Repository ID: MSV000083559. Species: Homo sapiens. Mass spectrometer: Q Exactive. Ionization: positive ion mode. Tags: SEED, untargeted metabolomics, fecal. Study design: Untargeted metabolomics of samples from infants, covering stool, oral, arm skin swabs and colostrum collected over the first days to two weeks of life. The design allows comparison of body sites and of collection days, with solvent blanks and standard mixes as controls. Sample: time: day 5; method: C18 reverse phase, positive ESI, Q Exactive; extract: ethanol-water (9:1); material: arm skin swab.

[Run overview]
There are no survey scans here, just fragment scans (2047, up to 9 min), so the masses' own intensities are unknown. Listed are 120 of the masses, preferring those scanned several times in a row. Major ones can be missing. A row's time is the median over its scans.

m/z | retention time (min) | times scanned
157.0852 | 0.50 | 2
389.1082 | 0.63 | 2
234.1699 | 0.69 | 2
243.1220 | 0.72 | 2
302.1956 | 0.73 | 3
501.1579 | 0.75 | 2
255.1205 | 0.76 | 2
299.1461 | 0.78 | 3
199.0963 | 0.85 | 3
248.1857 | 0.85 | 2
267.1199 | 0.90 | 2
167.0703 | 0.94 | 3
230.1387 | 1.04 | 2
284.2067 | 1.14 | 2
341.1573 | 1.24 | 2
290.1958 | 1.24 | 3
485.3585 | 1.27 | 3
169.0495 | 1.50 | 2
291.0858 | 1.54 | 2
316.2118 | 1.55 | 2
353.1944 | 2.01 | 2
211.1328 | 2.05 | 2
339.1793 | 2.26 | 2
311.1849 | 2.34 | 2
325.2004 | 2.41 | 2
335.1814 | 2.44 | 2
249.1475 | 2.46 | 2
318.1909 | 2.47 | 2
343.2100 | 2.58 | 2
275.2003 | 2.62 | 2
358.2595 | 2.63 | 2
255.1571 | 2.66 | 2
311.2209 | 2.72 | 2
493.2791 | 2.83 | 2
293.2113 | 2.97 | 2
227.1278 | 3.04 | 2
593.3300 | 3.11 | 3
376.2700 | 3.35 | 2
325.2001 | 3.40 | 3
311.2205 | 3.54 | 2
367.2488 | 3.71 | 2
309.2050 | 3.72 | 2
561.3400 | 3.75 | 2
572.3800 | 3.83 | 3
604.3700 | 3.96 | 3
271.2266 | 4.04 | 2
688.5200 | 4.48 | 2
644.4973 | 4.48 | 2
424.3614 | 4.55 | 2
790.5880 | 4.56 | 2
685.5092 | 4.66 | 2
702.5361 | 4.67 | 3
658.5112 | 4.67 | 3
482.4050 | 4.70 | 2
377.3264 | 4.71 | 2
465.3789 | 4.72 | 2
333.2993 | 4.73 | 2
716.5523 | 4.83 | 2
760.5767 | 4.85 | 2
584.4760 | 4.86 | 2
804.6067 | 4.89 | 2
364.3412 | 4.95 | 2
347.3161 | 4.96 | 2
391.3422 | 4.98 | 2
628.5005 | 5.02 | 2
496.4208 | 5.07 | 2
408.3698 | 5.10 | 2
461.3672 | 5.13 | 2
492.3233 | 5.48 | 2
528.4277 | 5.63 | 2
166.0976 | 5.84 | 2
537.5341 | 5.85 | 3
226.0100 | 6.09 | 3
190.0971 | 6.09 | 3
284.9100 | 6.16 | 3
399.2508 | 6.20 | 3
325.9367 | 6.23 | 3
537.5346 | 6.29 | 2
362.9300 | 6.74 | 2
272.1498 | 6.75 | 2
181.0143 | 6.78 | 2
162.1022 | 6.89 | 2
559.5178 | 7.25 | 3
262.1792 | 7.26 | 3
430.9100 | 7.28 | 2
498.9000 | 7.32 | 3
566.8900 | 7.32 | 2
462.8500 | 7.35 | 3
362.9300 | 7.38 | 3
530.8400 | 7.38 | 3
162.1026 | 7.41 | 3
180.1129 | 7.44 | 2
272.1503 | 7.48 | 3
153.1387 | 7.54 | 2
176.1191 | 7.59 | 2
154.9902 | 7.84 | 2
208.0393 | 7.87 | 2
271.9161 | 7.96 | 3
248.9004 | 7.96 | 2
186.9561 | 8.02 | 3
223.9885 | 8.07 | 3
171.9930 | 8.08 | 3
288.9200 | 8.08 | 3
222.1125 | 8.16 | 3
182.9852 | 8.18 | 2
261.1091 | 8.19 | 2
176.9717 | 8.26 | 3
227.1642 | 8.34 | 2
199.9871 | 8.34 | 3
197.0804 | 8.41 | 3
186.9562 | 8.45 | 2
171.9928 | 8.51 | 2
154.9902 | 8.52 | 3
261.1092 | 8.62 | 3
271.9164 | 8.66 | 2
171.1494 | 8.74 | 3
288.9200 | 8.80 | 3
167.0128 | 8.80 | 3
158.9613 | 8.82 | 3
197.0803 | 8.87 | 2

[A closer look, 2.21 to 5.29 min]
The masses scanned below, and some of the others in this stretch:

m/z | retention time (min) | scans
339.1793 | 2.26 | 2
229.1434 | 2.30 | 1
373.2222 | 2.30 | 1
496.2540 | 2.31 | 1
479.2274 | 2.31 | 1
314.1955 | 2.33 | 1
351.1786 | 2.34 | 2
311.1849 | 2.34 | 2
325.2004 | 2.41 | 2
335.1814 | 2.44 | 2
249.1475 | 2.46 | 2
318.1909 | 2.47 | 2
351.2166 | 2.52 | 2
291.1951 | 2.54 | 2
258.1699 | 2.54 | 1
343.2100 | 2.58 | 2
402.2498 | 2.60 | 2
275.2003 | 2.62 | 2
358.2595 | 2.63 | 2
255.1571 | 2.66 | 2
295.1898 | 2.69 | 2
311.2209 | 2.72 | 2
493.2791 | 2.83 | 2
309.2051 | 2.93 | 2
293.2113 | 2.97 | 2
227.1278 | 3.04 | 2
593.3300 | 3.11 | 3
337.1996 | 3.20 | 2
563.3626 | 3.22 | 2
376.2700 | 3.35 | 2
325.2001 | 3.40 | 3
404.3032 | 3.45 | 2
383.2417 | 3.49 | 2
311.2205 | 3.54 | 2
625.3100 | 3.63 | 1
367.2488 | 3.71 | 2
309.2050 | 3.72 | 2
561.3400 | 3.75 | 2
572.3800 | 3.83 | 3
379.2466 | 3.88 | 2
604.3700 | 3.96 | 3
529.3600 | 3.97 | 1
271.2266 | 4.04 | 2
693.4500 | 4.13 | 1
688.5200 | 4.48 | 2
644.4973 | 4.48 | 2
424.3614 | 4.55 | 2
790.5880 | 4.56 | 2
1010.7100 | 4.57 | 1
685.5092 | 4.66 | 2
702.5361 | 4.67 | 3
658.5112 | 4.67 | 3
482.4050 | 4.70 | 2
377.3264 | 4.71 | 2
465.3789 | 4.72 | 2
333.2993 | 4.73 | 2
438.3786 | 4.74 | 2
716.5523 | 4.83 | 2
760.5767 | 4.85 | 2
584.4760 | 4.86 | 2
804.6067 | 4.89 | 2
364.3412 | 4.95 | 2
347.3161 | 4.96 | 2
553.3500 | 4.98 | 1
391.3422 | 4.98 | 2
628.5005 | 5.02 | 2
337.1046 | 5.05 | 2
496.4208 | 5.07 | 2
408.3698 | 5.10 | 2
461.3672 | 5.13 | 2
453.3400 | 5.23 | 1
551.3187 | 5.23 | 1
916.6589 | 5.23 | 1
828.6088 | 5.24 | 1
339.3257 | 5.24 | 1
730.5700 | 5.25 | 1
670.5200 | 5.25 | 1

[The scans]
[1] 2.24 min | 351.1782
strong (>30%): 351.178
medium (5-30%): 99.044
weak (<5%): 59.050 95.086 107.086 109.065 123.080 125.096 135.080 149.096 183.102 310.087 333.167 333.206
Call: C17H28NaO6+; most likely C17H28O6 as [M+Na]+. No structure assigned. Confidence 0.89.
Assigned peaks: 59.050 = C3H7O+; 95.086 = C7H11+; 99.044 = C5H7O2+; 107.086 = C8H11+; 109.065 = C7H9O+; 135.080 = C9H11O+; 149.096 = C10H13O+; 183.102 = C10H15O3+; 333.167 = C17H26NaO5+; 351.178 = C17H28NaO6+ (precursor)

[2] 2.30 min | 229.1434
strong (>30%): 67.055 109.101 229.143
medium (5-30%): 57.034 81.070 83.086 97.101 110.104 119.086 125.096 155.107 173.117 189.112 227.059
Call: The ion is C12H21O4+. Possibly formed in the source. Confidence 1.00.
Assigned peaks: 57.034 = C3H5O+; 67.055 = C5H7+; 81.070 = C6H9+; 83.086 = C6H11+; 97.101 = C7H13+; 109.101 = C8H13+; 119.086 = C9H11+; 155.107 = C9H15O2+; 173.117 = C9H17O3+; 189.112 = C9H17O4+; 229.143 = C12H21O4+ (precursor)

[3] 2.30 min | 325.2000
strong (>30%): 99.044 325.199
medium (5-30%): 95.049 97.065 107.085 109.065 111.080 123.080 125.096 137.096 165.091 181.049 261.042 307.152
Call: The ion is C18H29O5+. A better scan would help confirm this. Confidence 0.97.
Assigned peaks: 95.049 = C6H7O+; 97.065 = C6H9O+; 99.044 = C5H7O2+; 107.085 = C8H11+; 109.065 = C7H9O+; 111.080 = C7H11O+; 137.096 = C9H13O+; 165.091 = C10H13O2+; 181.049 = C9H9O4+; 325.199 = C18H29O5+ (precursor)

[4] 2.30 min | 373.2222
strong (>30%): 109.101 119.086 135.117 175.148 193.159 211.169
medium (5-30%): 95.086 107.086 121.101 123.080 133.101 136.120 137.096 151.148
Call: C19H33O7+; most likely C19H32O7 as [M+H]+. No structure assigned. Confidence 0.98. Likely class: Fatty Acyls.
Assigned peaks: 95.086 = C7H11+; 107.086 = C8H11+; 109.101 = C8H13+; 119.086 = C9H11+; 133.101 = C10H13+; 135.117 = C10H15+; 137.096 = C9H13O+; 151.148 = C11H19+; 175.148 = C13H19+; 193.159 = C13H21O+; 211.169 = C13H23O2+
Structure candidates for C19H32O7 [M+H]+, most likely first: CC1=CC(=O)CC(C)(C)C1CCC(C)OC1OC(CO)C(O)C(O)C1O, p=0.12; none of these, p=0.88

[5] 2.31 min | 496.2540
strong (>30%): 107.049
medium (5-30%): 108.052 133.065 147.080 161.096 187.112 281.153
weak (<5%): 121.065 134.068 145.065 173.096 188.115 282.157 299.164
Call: Tentatively OCC1OC(OC(CCc2ccc(O)cc2)CC(O)CCc2ccc(O)cc2)C(O)C(O)C1O or a related isomer (C25H34O9, [M+NH4]+). Confidence 0.52.
Assigned peaks: 107.049 = C7H7O+; 133.065 = C9H9O+; 147.080 = C10H11O+; 161.096 = C11H13O+; 187.112 = C13H15O+

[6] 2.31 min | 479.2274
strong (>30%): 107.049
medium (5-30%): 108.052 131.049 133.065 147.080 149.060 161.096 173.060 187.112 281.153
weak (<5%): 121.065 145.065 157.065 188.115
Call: Comes out with scan 5, and together they fit one molecule, C25H34O9, as [M+NH4]+ there and [M+H]+ here. Tentatively OCC1OC(OC(CCc2ccc(O)cc2)CC(O)CCc2ccc(O)cc2)C(O)C(O)C1O or a related isomer (C25H34O9, [M+H]+). Confidence 0.52.
Assigned peaks: 107.049 = C7H7O+; 131.049 = C9H7O+; 133.065 = C9H9O+; 145.065 = C10H9O+; 147.080 = C10H11O+; 149.060 = C9H9O2+; 157.065 = C11H9O+; 161.096 = C11H13O+; 173.060 = C11H9O2+; 187.112 = C13H15O+; 281.153 = C19H21O2+
Structure candidates for C25H34O9 [M+H]+, most likely first: OCC1OC(OC(CCc2ccc(O)cc2)CC(O)CCc2ccc(O)cc2)C(O)C(O)C1O, p=0.19; none of these, p=0.81

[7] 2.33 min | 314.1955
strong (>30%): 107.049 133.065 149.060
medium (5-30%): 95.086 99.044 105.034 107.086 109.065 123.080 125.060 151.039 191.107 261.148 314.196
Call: C16H28NO5+; most likely C16H24O5 as [M+NH4]+. No structure assigned. Confidence 0.77.
Assigned peaks: 95.086 = C7H11+; 99.044 = C5H7O2+; 105.034 = C7H5O+; 107.049 = C7H7O+; 107.086 = C8H11+; 109.065 = C7H9O+; 125.060 = C7H9O2+; 133.065 = C9H9O+; 149.060 = C9H9O2+; 151.039 = C8H7O3+; 261.148 = C16H21O3+; 314.196 = C16H28NO5+ (precursor)

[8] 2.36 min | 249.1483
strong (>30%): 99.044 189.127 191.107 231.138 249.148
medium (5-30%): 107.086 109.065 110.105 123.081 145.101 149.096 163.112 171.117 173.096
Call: The ion is C15H21O3+. Confidence 1.00.
Assigned peaks: 99.044 = C5H7O2+; 107.086 = C8H11+; 109.065 = C7H9O+; 145.101 = C11H13+; 149.096 = C10H13O+; 163.112 = C11H15O+; 171.117 = C13H15+; 173.096 = C12H13O+; 189.127 = C13H17O+; 191.107 = C12H15O2+; 231.138 = C15H19O2+; 249.148 = C15H21O3+ (precursor)

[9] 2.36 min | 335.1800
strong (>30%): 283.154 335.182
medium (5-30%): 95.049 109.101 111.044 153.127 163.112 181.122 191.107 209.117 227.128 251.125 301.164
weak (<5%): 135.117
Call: Small ions: 135.117 C10H15+, 109.101 C8H13+.

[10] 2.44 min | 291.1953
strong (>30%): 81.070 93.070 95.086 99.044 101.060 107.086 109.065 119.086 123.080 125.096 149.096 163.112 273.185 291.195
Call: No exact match. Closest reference: FA 18:3;O2 ([M+H-H2O]+ 293.2111), shifted by -2.0157 (-H2). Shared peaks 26, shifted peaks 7. That gives C18H27O3+. The link is tentative.
Assigned peaks: 81.070 = C6H9+; 93.070 = C7H9+; 95.086 = C7H11+; 107.086 = C8H11+; 109.065 = C7H9O+; 119.086 = C9H11+; 149.096 = C10H13O+; 163.112 = C11H15O+; 273.185 = C18H25O2+; 291.195 = C18H27O3+ (precursor)

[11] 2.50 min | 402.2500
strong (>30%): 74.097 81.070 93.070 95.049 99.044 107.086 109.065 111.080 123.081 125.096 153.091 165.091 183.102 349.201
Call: The ion is C20H36NO7+. Confidence 1.00.
Assigned peaks: 81.070 = C6H9+; 93.070 = C7H9+; 95.049 = C6H7O+; 99.044 = C5H7O2+; 107.086 = C8H11+; 109.065 = C7H9O+; 111.080 = C7H11O+; 153.091 = C9H13O2+; 165.091 = C10H13O2+; 183.102 = C10H15O3+; 349.201 = C20H29O5+

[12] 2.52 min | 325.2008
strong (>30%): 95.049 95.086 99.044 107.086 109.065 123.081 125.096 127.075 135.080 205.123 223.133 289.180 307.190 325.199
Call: Ion formula probably C18H29O5+. Confidence 0.88.
Assigned peaks: 95.049 = C6H7O+; 95.086 = C7H11+; 99.044 = C5H7O2+; 107.086 = C8H11+; 109.065 = C7H9O+; 127.075 = C7H11O2+; 135.080 = C9H11O+; 205.123 = C13H17O2+; 223.133 = C13H19O3+; 289.180 = C18H25O3+; 307.190 = C18H27O4+; 325.199 = C18H29O5+ (precursor)

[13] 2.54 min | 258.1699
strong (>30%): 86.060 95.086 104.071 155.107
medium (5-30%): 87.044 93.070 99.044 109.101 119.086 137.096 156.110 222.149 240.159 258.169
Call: The ion is C13H24NO4+. Confidence 1.00.
Assigned peaks: 86.060 = C4H8NO+; 87.044 = C4H7O2+; 93.070 = C7H9+; 95.086 = C7H11+; 99.044 = C5H7O2+; 104.071 = C4H10NO2+; 109.101 = C8H13+; 119.086 = C9H11+; 137.096 = C9H13O+; 155.107 = C9H15O2+; 222.149 = C13H20NO2+; 240.159 = C13H22NO3+; 258.169 = C13H24NO4+ (precursor)

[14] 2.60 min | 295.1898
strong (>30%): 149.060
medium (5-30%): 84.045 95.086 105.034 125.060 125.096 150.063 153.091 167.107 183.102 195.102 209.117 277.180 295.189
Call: The ion is C17H27O4+. Confidence 0.99.
Assigned peaks: 95.086 = C7H11+; 105.034 = C7H5O+; 125.060 = C7H9O2+; 149.060 = C9H9O2+; 153.091 = C9H13O2+; 167.107 = C10H15O2+; 183.102 = C10H15O3+; 195.102 = C11H15O3+; 209.117 = C12H17O3+; 277.180 = C17H25O3+; 295.189 = C17H27O4+ (precursor)

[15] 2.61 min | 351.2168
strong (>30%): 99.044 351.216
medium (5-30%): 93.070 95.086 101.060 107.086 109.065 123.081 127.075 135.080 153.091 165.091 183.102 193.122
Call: The ion is C20H31O5+. Confidence 1.00.
Assigned peaks: 93.070 = C7H9+; 95.086 = C7H11+; 99.044 = C5H7O2+; 101.060 = C5H9O2+; 107.086 = C8H11+; 109.065 = C7H9O+; 127.075 = C7H11O2+; 135.080 = C9H11O+; 153.091 = C9H13O2+; 165.091 = C10H13O2+; 183.102 = C10H15O3+; 193.122 = C12H17O2+; 351.216 = C20H31O5+ (precursor)

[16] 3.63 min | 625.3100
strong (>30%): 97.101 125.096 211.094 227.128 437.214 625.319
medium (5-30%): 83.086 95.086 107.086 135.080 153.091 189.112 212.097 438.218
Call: Small ions: 107.086 C8H11+, 97.101 C7H13+, 95.086 C7H11+, 83.086 C6H11+.

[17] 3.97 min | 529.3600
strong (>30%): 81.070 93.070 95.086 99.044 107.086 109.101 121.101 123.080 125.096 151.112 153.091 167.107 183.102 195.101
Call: Tentative formulas, best first: C26H49N4O7+, score 0.09. Small ions: 109.101 C8H13+, 107.086 C8H11+, 95.086 C7H11+, 93.070 C7H9+, 81.070 C6H9+.

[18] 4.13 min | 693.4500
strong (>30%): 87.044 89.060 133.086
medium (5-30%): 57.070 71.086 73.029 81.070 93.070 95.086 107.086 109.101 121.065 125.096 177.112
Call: Tentative formulas, best first: C39H66O8P+, score 0.28. Small ions: 109.101 C8H13+, 107.086 C8H11+, 95.086 C7H11+, 93.070 C7H9+, 89.060 C4H9O2+, 87.044 C4H7O2+, 81.070 C6H9+, 73.029 C3H5O2+, 71.086 C5H11+, 57.070 C4H9+.

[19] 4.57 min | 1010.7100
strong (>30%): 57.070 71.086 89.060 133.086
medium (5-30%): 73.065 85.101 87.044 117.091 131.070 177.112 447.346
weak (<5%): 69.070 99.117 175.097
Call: Small ions: 89.060 C4H9O2+, 87.044 C4H7O2+, 85.101 C6H13+, 73.065 C4H9O+, 71.086 C5H11+, 57.070 C4H9+.

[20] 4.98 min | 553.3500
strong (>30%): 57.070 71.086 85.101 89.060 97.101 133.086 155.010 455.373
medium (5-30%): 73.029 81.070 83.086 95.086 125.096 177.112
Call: Tentative formulas, best first: C27H54O9P+, score 0.51. Top candidate: [M+H]+ of C27H53O9P. Under C27H54O9P+: fragments: 455.373 C27H51O5+, 177.112 C8H17O4+, 155.010 C3H8O5P+, 133.086 C6H13O3+, 97.101 C7H13+, 95.086 C7H11+, 89.060 C4H9O2+, 85.101 C6H13+, 83.086 C6H11+, 81.070 C6H9+, 73.029 C3H5O2+, 71.086 C5H11+, 57.070 C4H9+. Mass differences fit H3PO4 to 455.373.

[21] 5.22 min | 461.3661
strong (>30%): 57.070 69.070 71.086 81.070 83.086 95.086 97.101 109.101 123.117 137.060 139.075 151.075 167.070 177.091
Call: Tentative formulas, best first: C26H53O4S+, score 0.66. Top candidate: [M+H]+ of C26H52O4S. Under C26H53O4S+: fragments: 151.075 C9H11O2+, 139.075 C8H11O2+, 137.060 C8H9O2+, 123.117 C9H15+, 109.101 C8H13+, 97.101 C7H13+, 95.086 C7H11+, 83.086 C6H11+, 81.070 C6H9+, 71.086 C5H11+, 69.070 C5H9+, 57.070 C4H9+.

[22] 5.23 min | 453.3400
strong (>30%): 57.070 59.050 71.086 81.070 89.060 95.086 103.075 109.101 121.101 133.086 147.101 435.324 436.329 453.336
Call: Tentative formulas, best first: C23H49O8+, score 0.10. Small ions: 109.101 C8H13+, 95.086 C7H11+, 89.060 C4H9O2+, 81.070 C6H9+, 71.086 C5H11+, 59.050 C3H7O+, 57.070 C4H9+.

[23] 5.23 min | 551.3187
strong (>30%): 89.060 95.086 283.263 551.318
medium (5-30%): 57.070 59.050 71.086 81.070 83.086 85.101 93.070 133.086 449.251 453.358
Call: C28H48NaO9+; most likely C28H48O9 as [M+Na]+. No structure assigned. Confidence 0.71.
Assigned peaks: 57.070 = C4H9+; 59.050 = C3H7O+; 71.086 = C5H11+; 81.070 = C6H9+; 83.086 = C6H11+; 85.101 = C6H13+; 89.060 = C4H9O2+; 93.070 = C7H9+; 95.086 = C7H11+; 133.086 = C6H13O3+; 283.263 = C18H35O2+; 551.318 = C28H48NaO9+ (precursor)

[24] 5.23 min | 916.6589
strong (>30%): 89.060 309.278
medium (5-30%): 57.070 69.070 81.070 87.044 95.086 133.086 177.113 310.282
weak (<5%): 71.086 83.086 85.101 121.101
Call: [M+NH4]+ of C46H90O16; probably CCCCCCCCC=CCCCCCCCC(=O)OCCOCCOCCOCCOCCOCCOCCOCCOCCOCCOCCOCCOCCOCCO or a near isomer. Confidence 0.73.
Assigned peaks: 57.070 = C4H9+; 69.070 = C5H9+; 81.070 = C6H9+; 83.086 = C6H11+; 85.101 = C6H13+; 87.044 = C4H7O2+; 89.060 = C4H9O2+; 95.086 = C7H11+; 133.086 = C6H13O3+; 177.113 = C8H17O4+; 309.278 = C20H37O2+

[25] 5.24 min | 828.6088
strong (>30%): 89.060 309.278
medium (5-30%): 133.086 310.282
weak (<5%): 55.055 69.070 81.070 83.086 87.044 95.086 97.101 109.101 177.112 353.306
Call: Tentatively CCCCCCCCC=CCCCCCCCC(=O)OCCOCCOCCOCCOCCOCCOCCOCCOCCOCCOCCOCCO or a related isomer (C42H82O14, [M+NH4]+). Confidence 0.69.
Assigned peaks: 69.070 = C5H9+; 81.070 = C6H9+; 89.060 = C4H9O2+; 95.086 = C7H11+; 133.086 = C6H13O3+; 177.112 = C8H17O4+; 309.278 = C20H37O2+

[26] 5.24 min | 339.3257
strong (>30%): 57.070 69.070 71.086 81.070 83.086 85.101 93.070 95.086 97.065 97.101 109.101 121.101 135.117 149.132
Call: C22H43O2+; most likely C22H44O3 as [M+H-H2O]+. No structure assigned. Confidence 0.83. Likely class: Fatty Acyls.
Assigned peaks: 57.070 = C4H9+; 69.070 = C5H9+; 71.086 = C5H11+; 81.070 = C6H9+; 83.086 = C6H11+; 85.101 = C6H13+; 93.070 = C7H9+; 95.086 = C7H11+; 97.065 = C6H9O+; 97.101 = C7H13+; 109.101 = C8H13+; 135.117 = C10H15+; 149.132 = C11H17+

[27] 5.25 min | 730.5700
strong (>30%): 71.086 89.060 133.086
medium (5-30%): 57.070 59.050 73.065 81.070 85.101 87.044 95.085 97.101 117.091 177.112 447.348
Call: Ion formula probably C37H80NO12+. Confidence 0.58.
Assigned peaks: 57.070 = C4H9+; 59.050 = C3H7O+; 71.086 = C5H11+; 73.065 = C4H9O+; 81.070 = C6H9+; 85.101 = C6H13+; 87.044 = C4H7O2+; 89.060 = C4H9O2+; 95.085 = C7H11+; 97.101 = C7H13+; 117.091 = C6H13O2+; 133.086 = C6H13O3+; 177.112 = C8H17O4+
Structure candidates for C37H76O12 [M+NH4]+, most likely first: CCCCCCCCCCCCCCCOCCOCCOCCOCCOCCOCCOCCOCCOCCOCCOCCO, p=0.50; none of these, p=0.50

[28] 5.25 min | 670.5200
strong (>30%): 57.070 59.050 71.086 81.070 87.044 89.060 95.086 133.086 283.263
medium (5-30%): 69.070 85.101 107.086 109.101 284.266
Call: Small ions: 109.101 C8H13+, 107.086 C8H11+, 95.086 C7H11+, 89.060 C4H9O2+, 87.044 C4H7O2+, 85.101 C6H13+, 81.070 C6H9+, 71.086 C5H11+, 69.070 C5H9+, 59.050 C3H7O+, 57.070 C4H9+.

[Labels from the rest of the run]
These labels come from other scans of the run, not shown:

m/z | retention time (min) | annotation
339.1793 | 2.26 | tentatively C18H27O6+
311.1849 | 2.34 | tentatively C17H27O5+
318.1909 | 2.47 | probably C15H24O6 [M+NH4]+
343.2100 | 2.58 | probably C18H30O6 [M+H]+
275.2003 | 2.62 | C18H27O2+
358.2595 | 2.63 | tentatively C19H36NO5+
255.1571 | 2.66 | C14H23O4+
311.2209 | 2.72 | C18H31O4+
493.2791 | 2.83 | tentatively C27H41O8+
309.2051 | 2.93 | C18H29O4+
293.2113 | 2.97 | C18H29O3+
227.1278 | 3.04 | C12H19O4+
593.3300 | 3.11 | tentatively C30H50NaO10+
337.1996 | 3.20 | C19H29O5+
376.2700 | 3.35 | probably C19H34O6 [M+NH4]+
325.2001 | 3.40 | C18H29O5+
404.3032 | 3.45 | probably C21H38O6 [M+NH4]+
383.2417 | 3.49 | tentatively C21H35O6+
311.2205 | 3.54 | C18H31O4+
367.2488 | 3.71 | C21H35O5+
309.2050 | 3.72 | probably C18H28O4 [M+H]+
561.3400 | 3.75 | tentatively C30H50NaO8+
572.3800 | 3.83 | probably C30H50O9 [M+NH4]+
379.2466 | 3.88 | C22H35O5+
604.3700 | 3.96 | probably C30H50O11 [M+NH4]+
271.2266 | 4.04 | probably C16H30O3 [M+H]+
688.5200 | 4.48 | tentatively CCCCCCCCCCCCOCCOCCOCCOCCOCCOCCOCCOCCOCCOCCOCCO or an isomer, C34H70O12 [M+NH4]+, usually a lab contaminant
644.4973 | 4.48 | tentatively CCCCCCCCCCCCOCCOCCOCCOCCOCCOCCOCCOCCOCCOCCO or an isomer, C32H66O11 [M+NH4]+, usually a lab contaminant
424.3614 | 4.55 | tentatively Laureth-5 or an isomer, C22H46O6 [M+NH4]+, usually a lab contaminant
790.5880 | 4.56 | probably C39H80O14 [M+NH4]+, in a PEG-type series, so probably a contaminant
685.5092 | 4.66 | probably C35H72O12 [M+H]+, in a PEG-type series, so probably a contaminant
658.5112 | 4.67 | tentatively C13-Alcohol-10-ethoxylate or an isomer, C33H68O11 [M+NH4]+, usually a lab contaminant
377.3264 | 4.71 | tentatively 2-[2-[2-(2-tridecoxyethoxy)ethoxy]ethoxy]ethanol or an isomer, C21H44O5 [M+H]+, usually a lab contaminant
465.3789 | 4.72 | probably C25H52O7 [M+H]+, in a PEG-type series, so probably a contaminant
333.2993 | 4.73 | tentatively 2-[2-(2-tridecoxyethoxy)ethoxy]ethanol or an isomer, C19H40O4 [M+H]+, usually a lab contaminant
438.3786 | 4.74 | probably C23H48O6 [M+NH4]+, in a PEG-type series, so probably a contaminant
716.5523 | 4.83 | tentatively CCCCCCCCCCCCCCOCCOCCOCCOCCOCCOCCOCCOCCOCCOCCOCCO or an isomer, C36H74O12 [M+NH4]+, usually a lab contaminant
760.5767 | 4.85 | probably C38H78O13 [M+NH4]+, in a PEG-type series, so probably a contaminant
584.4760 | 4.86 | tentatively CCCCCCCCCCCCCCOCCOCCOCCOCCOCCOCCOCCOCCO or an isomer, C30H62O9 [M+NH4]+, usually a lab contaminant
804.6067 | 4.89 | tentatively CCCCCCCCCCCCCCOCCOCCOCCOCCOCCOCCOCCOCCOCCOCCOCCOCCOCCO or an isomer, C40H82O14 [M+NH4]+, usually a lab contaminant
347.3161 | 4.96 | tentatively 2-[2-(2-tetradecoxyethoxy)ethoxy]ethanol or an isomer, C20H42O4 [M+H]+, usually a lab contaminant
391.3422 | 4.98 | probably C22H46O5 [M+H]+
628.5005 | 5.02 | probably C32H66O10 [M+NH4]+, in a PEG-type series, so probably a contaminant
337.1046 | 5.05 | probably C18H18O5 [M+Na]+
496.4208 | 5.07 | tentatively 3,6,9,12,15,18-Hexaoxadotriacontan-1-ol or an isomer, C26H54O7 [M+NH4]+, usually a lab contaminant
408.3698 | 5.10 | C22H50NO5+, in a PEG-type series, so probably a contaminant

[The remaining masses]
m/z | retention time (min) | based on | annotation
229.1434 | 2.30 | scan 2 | C12H21O4+
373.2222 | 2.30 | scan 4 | probably C19H32O7 [M+H]+
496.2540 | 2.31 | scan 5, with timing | probably [M+NH4]+ of the molecule that gives 479.2274 (C25H34O9)
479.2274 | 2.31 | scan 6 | tentatively OCC1OC(OC(CCc2ccc(O)cc2)CC(O)CCc2ccc(O)cc2)C(O)C(O)C1O or an isomer, C25H34O9 [M+H]+
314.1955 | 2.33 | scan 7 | probably C16H24O5 [M+NH4]+
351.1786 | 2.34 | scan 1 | probably C17H28O6 [M+Na]+
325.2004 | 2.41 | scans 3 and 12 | probably C18H29O5+
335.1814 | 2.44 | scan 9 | unassigned
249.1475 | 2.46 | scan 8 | C15H21O3+
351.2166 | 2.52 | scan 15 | C20H31O5+
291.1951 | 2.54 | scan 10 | C18H27O3+
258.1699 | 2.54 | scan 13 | C13H24NO4+
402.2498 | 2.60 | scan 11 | C20H36NO7+
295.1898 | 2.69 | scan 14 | C17H27O4+
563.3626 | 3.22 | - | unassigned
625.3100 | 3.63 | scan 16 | unassigned
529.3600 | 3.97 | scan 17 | unassigned
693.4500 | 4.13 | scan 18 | unassigned
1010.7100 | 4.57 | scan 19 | unassigned
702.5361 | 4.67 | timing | probably [M+NH4]+ of the molecule that gives 685.5092 (C35H72O12), in a PEG-type series, so probably a contaminant
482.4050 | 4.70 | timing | probably [M+NH4]+ of the molecule that gives 465.3789 (C25H52O7), in a PEG-type series, so probably a contaminant
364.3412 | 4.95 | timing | probably [M+NH4]+ of the molecule that gives 347.3161 (tentatively 2-[2-(2-tetradecoxyethoxy)ethoxy]ethanol or an isomer), usually a lab contaminant
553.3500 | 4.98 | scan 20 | unassigned
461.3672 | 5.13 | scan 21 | unassigned
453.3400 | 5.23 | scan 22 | unassigned
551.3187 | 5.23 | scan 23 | probably C28H48O9 [M+Na]+
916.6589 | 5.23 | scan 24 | likely CCCCCCCCC=CCCCCCCCC(=O)OCCOCCOCCOCCOCCOCCOCCOCCOCCOCCOCCOCCOCCOCCO or an isomer, C46H90O16 [M+NH4]+, usually a lab contaminant
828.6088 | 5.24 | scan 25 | tentatively CCCCCCCCC=CCCCCCCCC(=O)OCCOCCOCCOCCOCCOCCOCCOCCOCCOCCOCCOCCO or an isomer, C42H82O14 [M+NH4]+, usually a lab contaminant
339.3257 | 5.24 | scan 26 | probably C22H44O3 [M+H-H2O]+
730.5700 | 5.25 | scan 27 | tentatively C37H80NO12+
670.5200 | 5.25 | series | probably a PEG-type polymer or detergent, in a series 44.026 Da apart in neutral mass

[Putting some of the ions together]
- At 2.31 min, 2 masses probably come from one molecule, tentatively OCC1OC(OC(CCc2ccc(O)cc2)CC(O)CCc2ccc(O)cc2)C(O)C(O)C1O or an isomer (C25H34O9): 479.2274 [M+H]+ and 496.2540 [M+NH4]+.
- At 4.66 min, 2 masses probably come from one molecule, C35H72O12, in a PEG-type series, so probably a contaminant: 685.5092 [M+H]+ and 702.5361 [M+NH4]+.
- At 4.72 min, 2 masses probably come from one molecule, C25H52O7, in a PEG-type series, so probably a contaminant: 465.3789 [M+H]+ and 482.4050 [M+NH4]+.
- At 4.96 min, 2 masses probably come from one molecule, tentatively 2-[2-(2-tetradecoxyethoxy)ethoxy]ethanol or an isomer (C20H42O4), usually a lab contaminant: 347.3161 [M+H]+ and 364.3412 [M+NH4]+.